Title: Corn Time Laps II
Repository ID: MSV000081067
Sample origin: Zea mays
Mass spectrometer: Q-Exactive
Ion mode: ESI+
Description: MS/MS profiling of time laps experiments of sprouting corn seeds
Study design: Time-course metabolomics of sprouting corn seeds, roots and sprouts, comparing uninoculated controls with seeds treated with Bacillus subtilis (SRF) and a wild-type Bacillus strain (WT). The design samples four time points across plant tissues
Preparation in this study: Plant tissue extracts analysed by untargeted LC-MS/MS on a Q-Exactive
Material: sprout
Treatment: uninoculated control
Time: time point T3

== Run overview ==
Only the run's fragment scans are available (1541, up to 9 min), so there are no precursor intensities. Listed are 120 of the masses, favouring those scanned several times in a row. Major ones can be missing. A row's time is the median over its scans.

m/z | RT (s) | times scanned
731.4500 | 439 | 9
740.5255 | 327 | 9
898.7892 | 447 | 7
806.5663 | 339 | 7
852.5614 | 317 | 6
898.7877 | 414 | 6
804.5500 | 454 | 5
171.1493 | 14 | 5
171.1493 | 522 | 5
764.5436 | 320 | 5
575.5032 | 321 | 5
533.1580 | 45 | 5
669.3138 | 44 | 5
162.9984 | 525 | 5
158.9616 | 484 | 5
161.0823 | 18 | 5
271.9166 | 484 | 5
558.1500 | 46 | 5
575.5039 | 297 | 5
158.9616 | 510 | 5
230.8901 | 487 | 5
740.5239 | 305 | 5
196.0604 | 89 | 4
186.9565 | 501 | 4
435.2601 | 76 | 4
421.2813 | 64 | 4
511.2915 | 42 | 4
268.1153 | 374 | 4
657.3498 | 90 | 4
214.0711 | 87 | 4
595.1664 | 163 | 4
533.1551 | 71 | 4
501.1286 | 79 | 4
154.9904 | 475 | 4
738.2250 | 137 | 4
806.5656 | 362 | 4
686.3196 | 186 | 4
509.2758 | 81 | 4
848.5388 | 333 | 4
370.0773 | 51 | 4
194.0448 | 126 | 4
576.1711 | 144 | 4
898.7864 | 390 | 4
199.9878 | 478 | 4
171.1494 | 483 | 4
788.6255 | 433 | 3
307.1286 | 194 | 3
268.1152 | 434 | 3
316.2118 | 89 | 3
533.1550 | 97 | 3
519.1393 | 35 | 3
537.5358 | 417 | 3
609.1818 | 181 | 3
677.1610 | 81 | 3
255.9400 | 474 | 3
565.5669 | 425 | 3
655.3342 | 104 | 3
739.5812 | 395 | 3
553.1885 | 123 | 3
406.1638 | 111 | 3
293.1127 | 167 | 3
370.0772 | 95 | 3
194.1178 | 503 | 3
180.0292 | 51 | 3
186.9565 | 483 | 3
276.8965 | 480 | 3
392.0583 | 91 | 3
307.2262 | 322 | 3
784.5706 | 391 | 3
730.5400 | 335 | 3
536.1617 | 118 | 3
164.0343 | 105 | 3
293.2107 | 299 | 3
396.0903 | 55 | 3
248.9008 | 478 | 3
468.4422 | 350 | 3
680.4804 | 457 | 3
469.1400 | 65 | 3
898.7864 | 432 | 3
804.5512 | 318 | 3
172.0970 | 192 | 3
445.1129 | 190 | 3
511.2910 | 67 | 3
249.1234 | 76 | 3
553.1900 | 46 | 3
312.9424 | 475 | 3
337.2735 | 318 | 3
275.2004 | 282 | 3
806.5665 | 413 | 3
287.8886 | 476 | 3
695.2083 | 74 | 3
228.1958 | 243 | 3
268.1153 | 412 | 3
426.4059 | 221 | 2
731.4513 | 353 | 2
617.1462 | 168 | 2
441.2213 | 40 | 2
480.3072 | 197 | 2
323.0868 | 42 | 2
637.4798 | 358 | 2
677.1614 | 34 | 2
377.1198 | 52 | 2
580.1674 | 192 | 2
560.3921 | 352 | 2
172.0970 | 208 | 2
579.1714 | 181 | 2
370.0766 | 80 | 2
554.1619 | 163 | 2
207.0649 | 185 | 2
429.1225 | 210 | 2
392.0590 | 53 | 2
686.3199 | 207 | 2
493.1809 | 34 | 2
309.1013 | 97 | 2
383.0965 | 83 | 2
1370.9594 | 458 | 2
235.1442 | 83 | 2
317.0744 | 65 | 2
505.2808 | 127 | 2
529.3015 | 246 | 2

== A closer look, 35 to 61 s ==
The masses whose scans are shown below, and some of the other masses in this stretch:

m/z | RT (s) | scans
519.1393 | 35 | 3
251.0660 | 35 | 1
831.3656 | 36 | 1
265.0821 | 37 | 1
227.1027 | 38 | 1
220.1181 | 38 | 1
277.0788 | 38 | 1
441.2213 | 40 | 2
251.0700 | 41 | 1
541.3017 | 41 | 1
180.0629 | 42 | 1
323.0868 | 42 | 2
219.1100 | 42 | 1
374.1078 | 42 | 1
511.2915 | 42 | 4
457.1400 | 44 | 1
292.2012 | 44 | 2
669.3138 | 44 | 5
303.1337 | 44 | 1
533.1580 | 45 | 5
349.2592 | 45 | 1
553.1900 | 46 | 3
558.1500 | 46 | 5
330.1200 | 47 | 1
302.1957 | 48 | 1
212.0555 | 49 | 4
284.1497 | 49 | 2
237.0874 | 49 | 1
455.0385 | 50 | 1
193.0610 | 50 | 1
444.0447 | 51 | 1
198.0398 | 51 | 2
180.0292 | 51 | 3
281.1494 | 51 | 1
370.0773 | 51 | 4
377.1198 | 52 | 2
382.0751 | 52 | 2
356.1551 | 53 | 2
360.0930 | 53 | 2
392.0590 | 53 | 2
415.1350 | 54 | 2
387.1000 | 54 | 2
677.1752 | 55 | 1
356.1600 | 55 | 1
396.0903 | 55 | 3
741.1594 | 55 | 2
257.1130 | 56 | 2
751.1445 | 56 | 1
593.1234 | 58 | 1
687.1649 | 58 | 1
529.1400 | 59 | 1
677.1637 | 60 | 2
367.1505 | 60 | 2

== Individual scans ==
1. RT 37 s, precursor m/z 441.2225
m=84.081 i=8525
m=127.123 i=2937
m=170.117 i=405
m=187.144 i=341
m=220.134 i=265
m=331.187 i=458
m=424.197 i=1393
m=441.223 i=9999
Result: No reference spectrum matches. Ranked ion formulas (unconfirmed): C21H33N2O8+, score 0.81. Precursor loses NH3 to 424.197. By mass alone: 127.123 C7H15N2+, 84.081 C5H10N+. Commonly read as 84.081 (lysine or pipecolate immonium), though other structures fit.

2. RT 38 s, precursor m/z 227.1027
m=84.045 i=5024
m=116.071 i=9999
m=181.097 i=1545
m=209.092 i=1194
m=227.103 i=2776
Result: [M+H]+ of C10H14N2O4; a weak lead is PyroGlu-Pro, O=C1CCC(C(=O)N2CCCC2C(=O)O)N1 or something close to it. Likely class: Carboxylic acids and derivatives.

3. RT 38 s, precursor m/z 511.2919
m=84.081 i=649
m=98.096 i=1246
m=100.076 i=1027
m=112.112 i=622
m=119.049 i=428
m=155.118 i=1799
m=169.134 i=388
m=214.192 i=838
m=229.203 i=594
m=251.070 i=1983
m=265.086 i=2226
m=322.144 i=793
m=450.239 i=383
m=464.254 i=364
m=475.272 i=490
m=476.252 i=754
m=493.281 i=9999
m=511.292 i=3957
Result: Ion C28H39N4O5+, likely [M+H]+ of C28H38N4O5; structure open.

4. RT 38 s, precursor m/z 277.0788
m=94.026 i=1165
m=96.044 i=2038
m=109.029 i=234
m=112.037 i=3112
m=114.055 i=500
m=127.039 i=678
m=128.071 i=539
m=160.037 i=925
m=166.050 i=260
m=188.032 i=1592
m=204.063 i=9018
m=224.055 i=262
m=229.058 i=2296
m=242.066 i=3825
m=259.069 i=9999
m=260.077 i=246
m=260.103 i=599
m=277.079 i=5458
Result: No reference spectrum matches. Ranked ion formulas (unconfirmed): C11H14N2NaO5+, score 0.34; C6H18N2O8P+, score 0.18. Precursor loses H2O to 259.069. By mass alone: 128.071 C6H10NO2+, 114.055 C5H8NO2+.

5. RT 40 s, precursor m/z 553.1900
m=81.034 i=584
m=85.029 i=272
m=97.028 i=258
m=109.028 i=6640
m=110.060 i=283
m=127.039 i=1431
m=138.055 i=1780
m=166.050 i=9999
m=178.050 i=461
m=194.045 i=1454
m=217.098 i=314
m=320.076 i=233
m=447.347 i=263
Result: Tentative composition C21H33N2O15+.

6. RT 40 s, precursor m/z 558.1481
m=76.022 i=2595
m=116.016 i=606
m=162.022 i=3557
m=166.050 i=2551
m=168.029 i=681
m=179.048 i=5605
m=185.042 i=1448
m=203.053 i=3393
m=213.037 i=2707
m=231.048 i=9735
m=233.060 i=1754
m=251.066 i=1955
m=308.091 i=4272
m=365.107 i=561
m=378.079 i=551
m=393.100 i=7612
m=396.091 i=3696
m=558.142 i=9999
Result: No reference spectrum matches. Ranked ion formulas (unconfirmed): C24H32NO10S2+, score 0.10.

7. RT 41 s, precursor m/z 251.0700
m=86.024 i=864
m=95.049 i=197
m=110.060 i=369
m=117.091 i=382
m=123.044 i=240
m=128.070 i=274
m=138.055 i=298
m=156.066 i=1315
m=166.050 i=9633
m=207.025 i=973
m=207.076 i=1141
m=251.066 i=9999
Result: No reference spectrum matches. Ranked ion formulas (unconfirmed): C8H15N2O5S+, score 0.75. If right, neutral C8H14N2O5S, [M+H]+. By mass alone: 156.066 C7H10NO3+, 86.024 C3H4NO2+.

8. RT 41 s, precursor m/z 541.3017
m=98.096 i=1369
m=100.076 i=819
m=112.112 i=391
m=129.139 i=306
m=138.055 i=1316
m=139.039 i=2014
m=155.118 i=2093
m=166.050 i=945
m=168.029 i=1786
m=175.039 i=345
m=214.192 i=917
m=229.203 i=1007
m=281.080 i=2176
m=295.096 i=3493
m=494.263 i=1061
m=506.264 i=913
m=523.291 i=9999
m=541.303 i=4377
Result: Ion C29H41N4O6+, likely [M+H]+ of C29H40N4O6; structure open.

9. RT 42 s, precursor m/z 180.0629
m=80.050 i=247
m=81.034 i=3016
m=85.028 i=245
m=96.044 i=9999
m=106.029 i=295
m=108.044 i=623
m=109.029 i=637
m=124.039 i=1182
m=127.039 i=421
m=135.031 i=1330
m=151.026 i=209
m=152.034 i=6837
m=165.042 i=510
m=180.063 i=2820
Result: Ion C7H11NNaO3+, likely [M+Na]+ of C7H11NO3; structure open. This ion alone may not settle the call.

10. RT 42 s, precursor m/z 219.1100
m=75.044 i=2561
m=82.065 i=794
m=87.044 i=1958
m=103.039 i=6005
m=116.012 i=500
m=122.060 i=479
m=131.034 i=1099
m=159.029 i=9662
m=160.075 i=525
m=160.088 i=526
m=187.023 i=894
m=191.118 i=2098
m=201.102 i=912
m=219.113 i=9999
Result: Ion C12H15N2O2+, likely [M+H]+ of C12H14N2O2; structure open. Much of the strong signal is not assigned to this ion.

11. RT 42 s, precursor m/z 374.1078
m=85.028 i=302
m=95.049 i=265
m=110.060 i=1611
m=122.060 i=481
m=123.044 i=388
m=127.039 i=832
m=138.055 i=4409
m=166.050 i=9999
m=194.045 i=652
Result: The ion is C15H20NO10+.

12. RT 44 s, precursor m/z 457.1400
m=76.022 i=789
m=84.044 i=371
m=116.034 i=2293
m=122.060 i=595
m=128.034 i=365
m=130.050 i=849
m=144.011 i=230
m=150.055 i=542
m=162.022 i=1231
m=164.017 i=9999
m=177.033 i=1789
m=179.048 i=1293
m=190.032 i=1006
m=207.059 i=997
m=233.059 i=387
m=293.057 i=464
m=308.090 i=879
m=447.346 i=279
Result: Tentative composition C18H25N4O8S+.
Structure candidates for C18H24N4O8S [M+H]+, most likely first:
- NC(CCC(=O)NC(CSC(Cc1ccc(O)cc1)=NO)C(=O)NCC(=O)O)C(=O)O: 0.05
- NC(CCC(=O)NC(CSC(O)CC(=O)c1cccnc1)C(=O)NCC(=O)O)C(=O)O (in silico): 0.05
- not listed: 0.90

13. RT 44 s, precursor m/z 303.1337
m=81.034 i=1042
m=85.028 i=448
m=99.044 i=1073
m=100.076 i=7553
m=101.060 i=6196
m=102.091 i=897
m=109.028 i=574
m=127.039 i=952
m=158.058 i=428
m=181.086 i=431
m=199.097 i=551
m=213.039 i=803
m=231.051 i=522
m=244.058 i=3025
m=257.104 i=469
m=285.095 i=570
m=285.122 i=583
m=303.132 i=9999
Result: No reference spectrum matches. Formula: undetermined. By mass alone: 127.039 C6H7O3+, 101.060 C5H9O2+, 99.044 C5H7O2+, 85.028 C4H5O2+, 81.034 C5H5O+.

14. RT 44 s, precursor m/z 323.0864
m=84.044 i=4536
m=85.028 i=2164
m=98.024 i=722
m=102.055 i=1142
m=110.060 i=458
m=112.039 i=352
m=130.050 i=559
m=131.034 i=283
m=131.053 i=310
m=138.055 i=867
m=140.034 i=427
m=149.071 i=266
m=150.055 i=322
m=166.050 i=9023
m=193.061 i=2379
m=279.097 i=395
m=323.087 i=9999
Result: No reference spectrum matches. Ranked ion formulas (unconfirmed): C15H16FN2O3S+, score 0.79; C14H15N2O7+, score 0.16. If right, neutral C15H15FN2O3S, [M+H]+. By mass alone: 130.050 C5H8NO3+, 102.055 C4H8NO2+, 98.024 C4H4NO2+, 85.028 C4H5O2+, 84.044 C4H6NO+. Commonly read as 84.044 (glutamate or glutamine fragment), though other structures fit.

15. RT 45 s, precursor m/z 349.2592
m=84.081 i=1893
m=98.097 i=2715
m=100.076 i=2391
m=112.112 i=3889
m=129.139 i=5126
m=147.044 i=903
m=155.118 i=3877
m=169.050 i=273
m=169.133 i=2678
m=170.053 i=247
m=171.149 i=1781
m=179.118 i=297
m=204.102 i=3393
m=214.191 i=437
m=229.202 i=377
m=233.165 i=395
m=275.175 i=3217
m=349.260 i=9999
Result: Tentative composition C19H33N4O2+.
Structure candidates for C19H32N4O2 [M+H]+, most likely first:
- 8-(4-hydroxyphenyl)-1,5,9,13-tetrazacycloheptadecan-6-one, OC1=NCCCNCCCCNCCCNC(c2ccc(O)cc2)C1 (in silico): 0.09
- 8-(3-hydroxyphenyl)-1,5,9,13-tetrazacycloheptadecan-6-one, O=C1CC(c2cccc(O)c2)NCCCNCCCCNCCCN1: 0.04
- NCCCNCCCCNCCCNC(=O)C=Cc1ccc(O)cc1 (in silico): 0.03
- not listed: 0.84

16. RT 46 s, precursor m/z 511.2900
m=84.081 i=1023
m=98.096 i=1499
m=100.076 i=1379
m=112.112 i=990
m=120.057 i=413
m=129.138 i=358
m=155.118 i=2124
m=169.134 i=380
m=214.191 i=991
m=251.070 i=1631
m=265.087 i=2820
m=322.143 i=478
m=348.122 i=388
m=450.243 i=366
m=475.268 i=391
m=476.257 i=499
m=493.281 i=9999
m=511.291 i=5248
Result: Ion C28H39N4O5+, likely [M+H]+ of C28H38N4O5; structure open.

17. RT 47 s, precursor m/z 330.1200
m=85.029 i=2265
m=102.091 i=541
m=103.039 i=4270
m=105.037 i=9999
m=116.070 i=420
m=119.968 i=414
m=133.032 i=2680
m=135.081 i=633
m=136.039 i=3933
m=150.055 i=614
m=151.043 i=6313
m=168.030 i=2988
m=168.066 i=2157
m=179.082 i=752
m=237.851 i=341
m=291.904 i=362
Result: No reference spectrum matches. Formula: undetermined. By mass alone: 135.081 C9H11O+, 103.039 C4H7O3+, 85.029 C4H5O2+.

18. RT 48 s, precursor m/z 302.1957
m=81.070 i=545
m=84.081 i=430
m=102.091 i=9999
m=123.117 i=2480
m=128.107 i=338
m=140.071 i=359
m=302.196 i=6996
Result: [M+H]+ of C15H27NO5; best candidate, uncertain: CC1(C)CC(OC(=O)CCC(=O)O)CC(C)(C)N1CCO.
Structure candidates for C15H27NO5 [M+H]+, most likely first:
- CC1(C)CC(OC(=O)CCC(=O)O)CC(C)(C)N1CCO: 0.66
- CC1(C)CC(O)CC(C)(C)N1CCOC(=O)CCC(=O)O: 0.05
- CCON1C(C)(C)CC(OC(=O)CCC(=O)O)CC1(C)C: 0.04
- CC(O)N1C(C)(C)CC(OC(=O)CCC(=O)O)CC1(C)C: 0.03
- not listed: 0.22

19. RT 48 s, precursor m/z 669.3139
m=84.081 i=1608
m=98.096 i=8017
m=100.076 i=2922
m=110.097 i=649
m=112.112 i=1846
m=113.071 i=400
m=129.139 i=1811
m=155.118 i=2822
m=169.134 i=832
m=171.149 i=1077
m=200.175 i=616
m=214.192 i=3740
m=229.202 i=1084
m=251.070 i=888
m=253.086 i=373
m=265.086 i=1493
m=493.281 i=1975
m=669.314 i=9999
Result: Ion C34H45N4O10+, likely [M+H]+ of C34H44N4O10; structure open.

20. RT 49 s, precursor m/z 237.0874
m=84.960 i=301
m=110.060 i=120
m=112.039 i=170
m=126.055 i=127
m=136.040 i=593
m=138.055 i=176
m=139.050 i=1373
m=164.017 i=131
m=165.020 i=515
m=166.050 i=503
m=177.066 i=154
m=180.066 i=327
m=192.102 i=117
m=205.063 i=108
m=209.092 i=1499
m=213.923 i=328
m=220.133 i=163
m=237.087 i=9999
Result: The ion is C11H13N2O4+.

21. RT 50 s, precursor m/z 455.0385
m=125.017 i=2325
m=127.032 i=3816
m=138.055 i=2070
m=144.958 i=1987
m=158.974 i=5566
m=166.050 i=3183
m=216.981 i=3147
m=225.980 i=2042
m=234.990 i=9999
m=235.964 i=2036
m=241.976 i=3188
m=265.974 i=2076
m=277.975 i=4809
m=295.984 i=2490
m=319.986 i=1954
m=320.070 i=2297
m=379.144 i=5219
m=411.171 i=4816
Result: Reads as inorganic or metal-containing ion.

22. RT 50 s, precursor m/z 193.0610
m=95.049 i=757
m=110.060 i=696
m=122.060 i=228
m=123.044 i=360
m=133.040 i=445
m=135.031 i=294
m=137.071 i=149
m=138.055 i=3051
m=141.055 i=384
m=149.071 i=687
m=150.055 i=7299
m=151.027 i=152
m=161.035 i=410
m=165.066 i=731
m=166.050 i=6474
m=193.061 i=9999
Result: Ion C9H9N2O3+, likely [M+H]+ of C9H8N2O3; structure open.

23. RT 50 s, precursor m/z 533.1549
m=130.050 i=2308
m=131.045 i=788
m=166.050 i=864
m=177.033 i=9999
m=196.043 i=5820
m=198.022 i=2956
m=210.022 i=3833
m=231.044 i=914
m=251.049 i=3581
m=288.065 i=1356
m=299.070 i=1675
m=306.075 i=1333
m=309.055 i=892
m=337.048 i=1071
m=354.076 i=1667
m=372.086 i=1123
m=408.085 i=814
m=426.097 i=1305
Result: Ion C20H29N4O11S+, likely [M+H]+ of C20H28N4O11S; structure open. Likely class: Carboxylic acids and derivatives.

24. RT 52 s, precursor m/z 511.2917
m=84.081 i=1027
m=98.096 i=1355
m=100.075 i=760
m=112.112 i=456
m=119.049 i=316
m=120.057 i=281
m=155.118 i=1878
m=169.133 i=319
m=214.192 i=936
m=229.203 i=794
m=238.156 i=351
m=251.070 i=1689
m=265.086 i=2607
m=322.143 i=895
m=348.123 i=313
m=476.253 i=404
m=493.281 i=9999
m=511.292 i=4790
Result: Ion C28H39N4O5+, likely [M+H]+ of C28H38N4O5; structure open.

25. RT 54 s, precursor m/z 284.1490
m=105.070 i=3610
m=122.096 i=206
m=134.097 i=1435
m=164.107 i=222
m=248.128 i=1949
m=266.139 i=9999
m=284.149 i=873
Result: Ion C14H22NO5+, likely [M+H]+ of C14H21NO5; structure open.
Structure candidates for C14H21NO5 [M+H]+, most likely first:
- 3,4,5,6-tetrahydroxy-2-(2-phenylethylamino)hexanal, O=CC(NCCc1ccccc1)C(O)C(O)C(O)CO: 0.14
- OCC1OC(O)(CNCCc2ccccc2)C(O)C1O (in silico): 0.05
- OC1COC(O)(CNCCc2ccccc2)C(O)C1O (in silico): 0.05
- OCC1(O)OC(CNCCc2ccccc2)C(O)C1O: 0.03
- not listed: 0.73

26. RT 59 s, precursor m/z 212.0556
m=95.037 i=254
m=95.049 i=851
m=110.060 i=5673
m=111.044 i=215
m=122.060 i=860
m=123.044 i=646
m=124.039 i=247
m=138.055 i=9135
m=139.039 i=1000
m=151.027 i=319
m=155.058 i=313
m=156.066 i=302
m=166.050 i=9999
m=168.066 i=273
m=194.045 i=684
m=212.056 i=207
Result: Likely DIMBOA, COc1ccc2c(c1)OC(O)C(=O)N2O (C9H9NO5, [M+H]+).
Structure candidates for C9H9NO5 [M+H]+, most likely first:
- DIMBOA, COc1ccc2c(c1)OC(O)C(=O)N2O: 0.77
- not listed: 0.23

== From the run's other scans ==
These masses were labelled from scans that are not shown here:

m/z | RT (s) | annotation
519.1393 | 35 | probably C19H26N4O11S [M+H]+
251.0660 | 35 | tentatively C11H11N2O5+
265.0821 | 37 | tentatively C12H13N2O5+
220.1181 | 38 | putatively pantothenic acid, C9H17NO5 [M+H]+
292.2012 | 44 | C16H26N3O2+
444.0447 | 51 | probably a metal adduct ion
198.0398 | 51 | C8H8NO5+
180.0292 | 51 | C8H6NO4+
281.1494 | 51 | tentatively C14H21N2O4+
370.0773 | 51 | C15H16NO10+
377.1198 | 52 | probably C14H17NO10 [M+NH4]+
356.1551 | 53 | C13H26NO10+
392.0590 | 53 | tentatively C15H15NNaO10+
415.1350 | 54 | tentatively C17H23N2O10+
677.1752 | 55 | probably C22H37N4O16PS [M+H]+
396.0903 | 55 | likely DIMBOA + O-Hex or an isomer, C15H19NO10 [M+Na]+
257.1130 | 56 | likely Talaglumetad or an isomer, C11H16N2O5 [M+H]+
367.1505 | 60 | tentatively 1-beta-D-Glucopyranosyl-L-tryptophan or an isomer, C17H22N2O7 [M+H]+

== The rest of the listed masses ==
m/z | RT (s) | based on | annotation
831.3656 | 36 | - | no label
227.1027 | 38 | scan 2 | tentatively PyroGlu-Pro or an isomer, C10H14N2O4 [M+H]+
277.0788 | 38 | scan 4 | no label
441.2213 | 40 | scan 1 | no label
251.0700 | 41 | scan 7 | no label
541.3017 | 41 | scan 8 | probably C29H40N4O6 [M+H]+
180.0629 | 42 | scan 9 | probably C7H11NO3 [M+Na]+
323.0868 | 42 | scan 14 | no label
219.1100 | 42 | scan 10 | probably C12H14N2O2 [M+H]+ (the spectrum may be mixed)
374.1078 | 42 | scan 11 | C15H20NO10+
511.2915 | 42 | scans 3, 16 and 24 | probably C28H38N4O5 [M+H]+
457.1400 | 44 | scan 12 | tentatively C18H25N4O8S+
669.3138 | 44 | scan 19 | probably C34H44N4O10 [M+H]+
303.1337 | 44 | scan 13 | no label
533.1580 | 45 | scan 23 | probably C20H28N4O11S [M+H]+
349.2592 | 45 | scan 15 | tentatively C19H33N4O2+
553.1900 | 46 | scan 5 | tentatively C21H33N2O15+
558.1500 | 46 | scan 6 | no label
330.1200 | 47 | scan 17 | no label
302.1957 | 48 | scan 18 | tentatively CC1(C)CC(OC(=O)CCC(=O)O)CC(C)(C)N1CCO, C15H27NO5 [M+H]+, usually a lab contaminant
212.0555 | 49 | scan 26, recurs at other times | likely DIMBOA, C9H9NO5 [M+H]+ (perhaps background, or a peak's tail)
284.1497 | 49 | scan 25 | probably C14H21NO5 [M+H]+
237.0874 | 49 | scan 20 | C11H13N2O4+
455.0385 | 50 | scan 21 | probably an inorganic or metal-containing ion
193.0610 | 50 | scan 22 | probably C9H8N2O3 [M+H]+
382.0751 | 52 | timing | probably [M+Na]+ of the molecule that gives 377.1198 (C14H17NO10)
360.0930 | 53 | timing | probably [M+H]+ of the molecule that gives 377.1198 (C14H17NO10)
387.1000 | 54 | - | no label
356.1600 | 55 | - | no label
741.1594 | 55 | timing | probably [2M+Na]+ of the molecule that gives 377.1198 (C14H17NO10)
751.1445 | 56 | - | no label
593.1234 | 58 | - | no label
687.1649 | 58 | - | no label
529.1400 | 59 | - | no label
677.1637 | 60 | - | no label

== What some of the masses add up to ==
- At 52 s, 4 masses probably come from one molecule, C14H17NO10: 377.1198 [M+NH4]+, 360.0930 [M+H]+, 382.0751 [M+Na]+ and 741.1594 [2M+Na]+.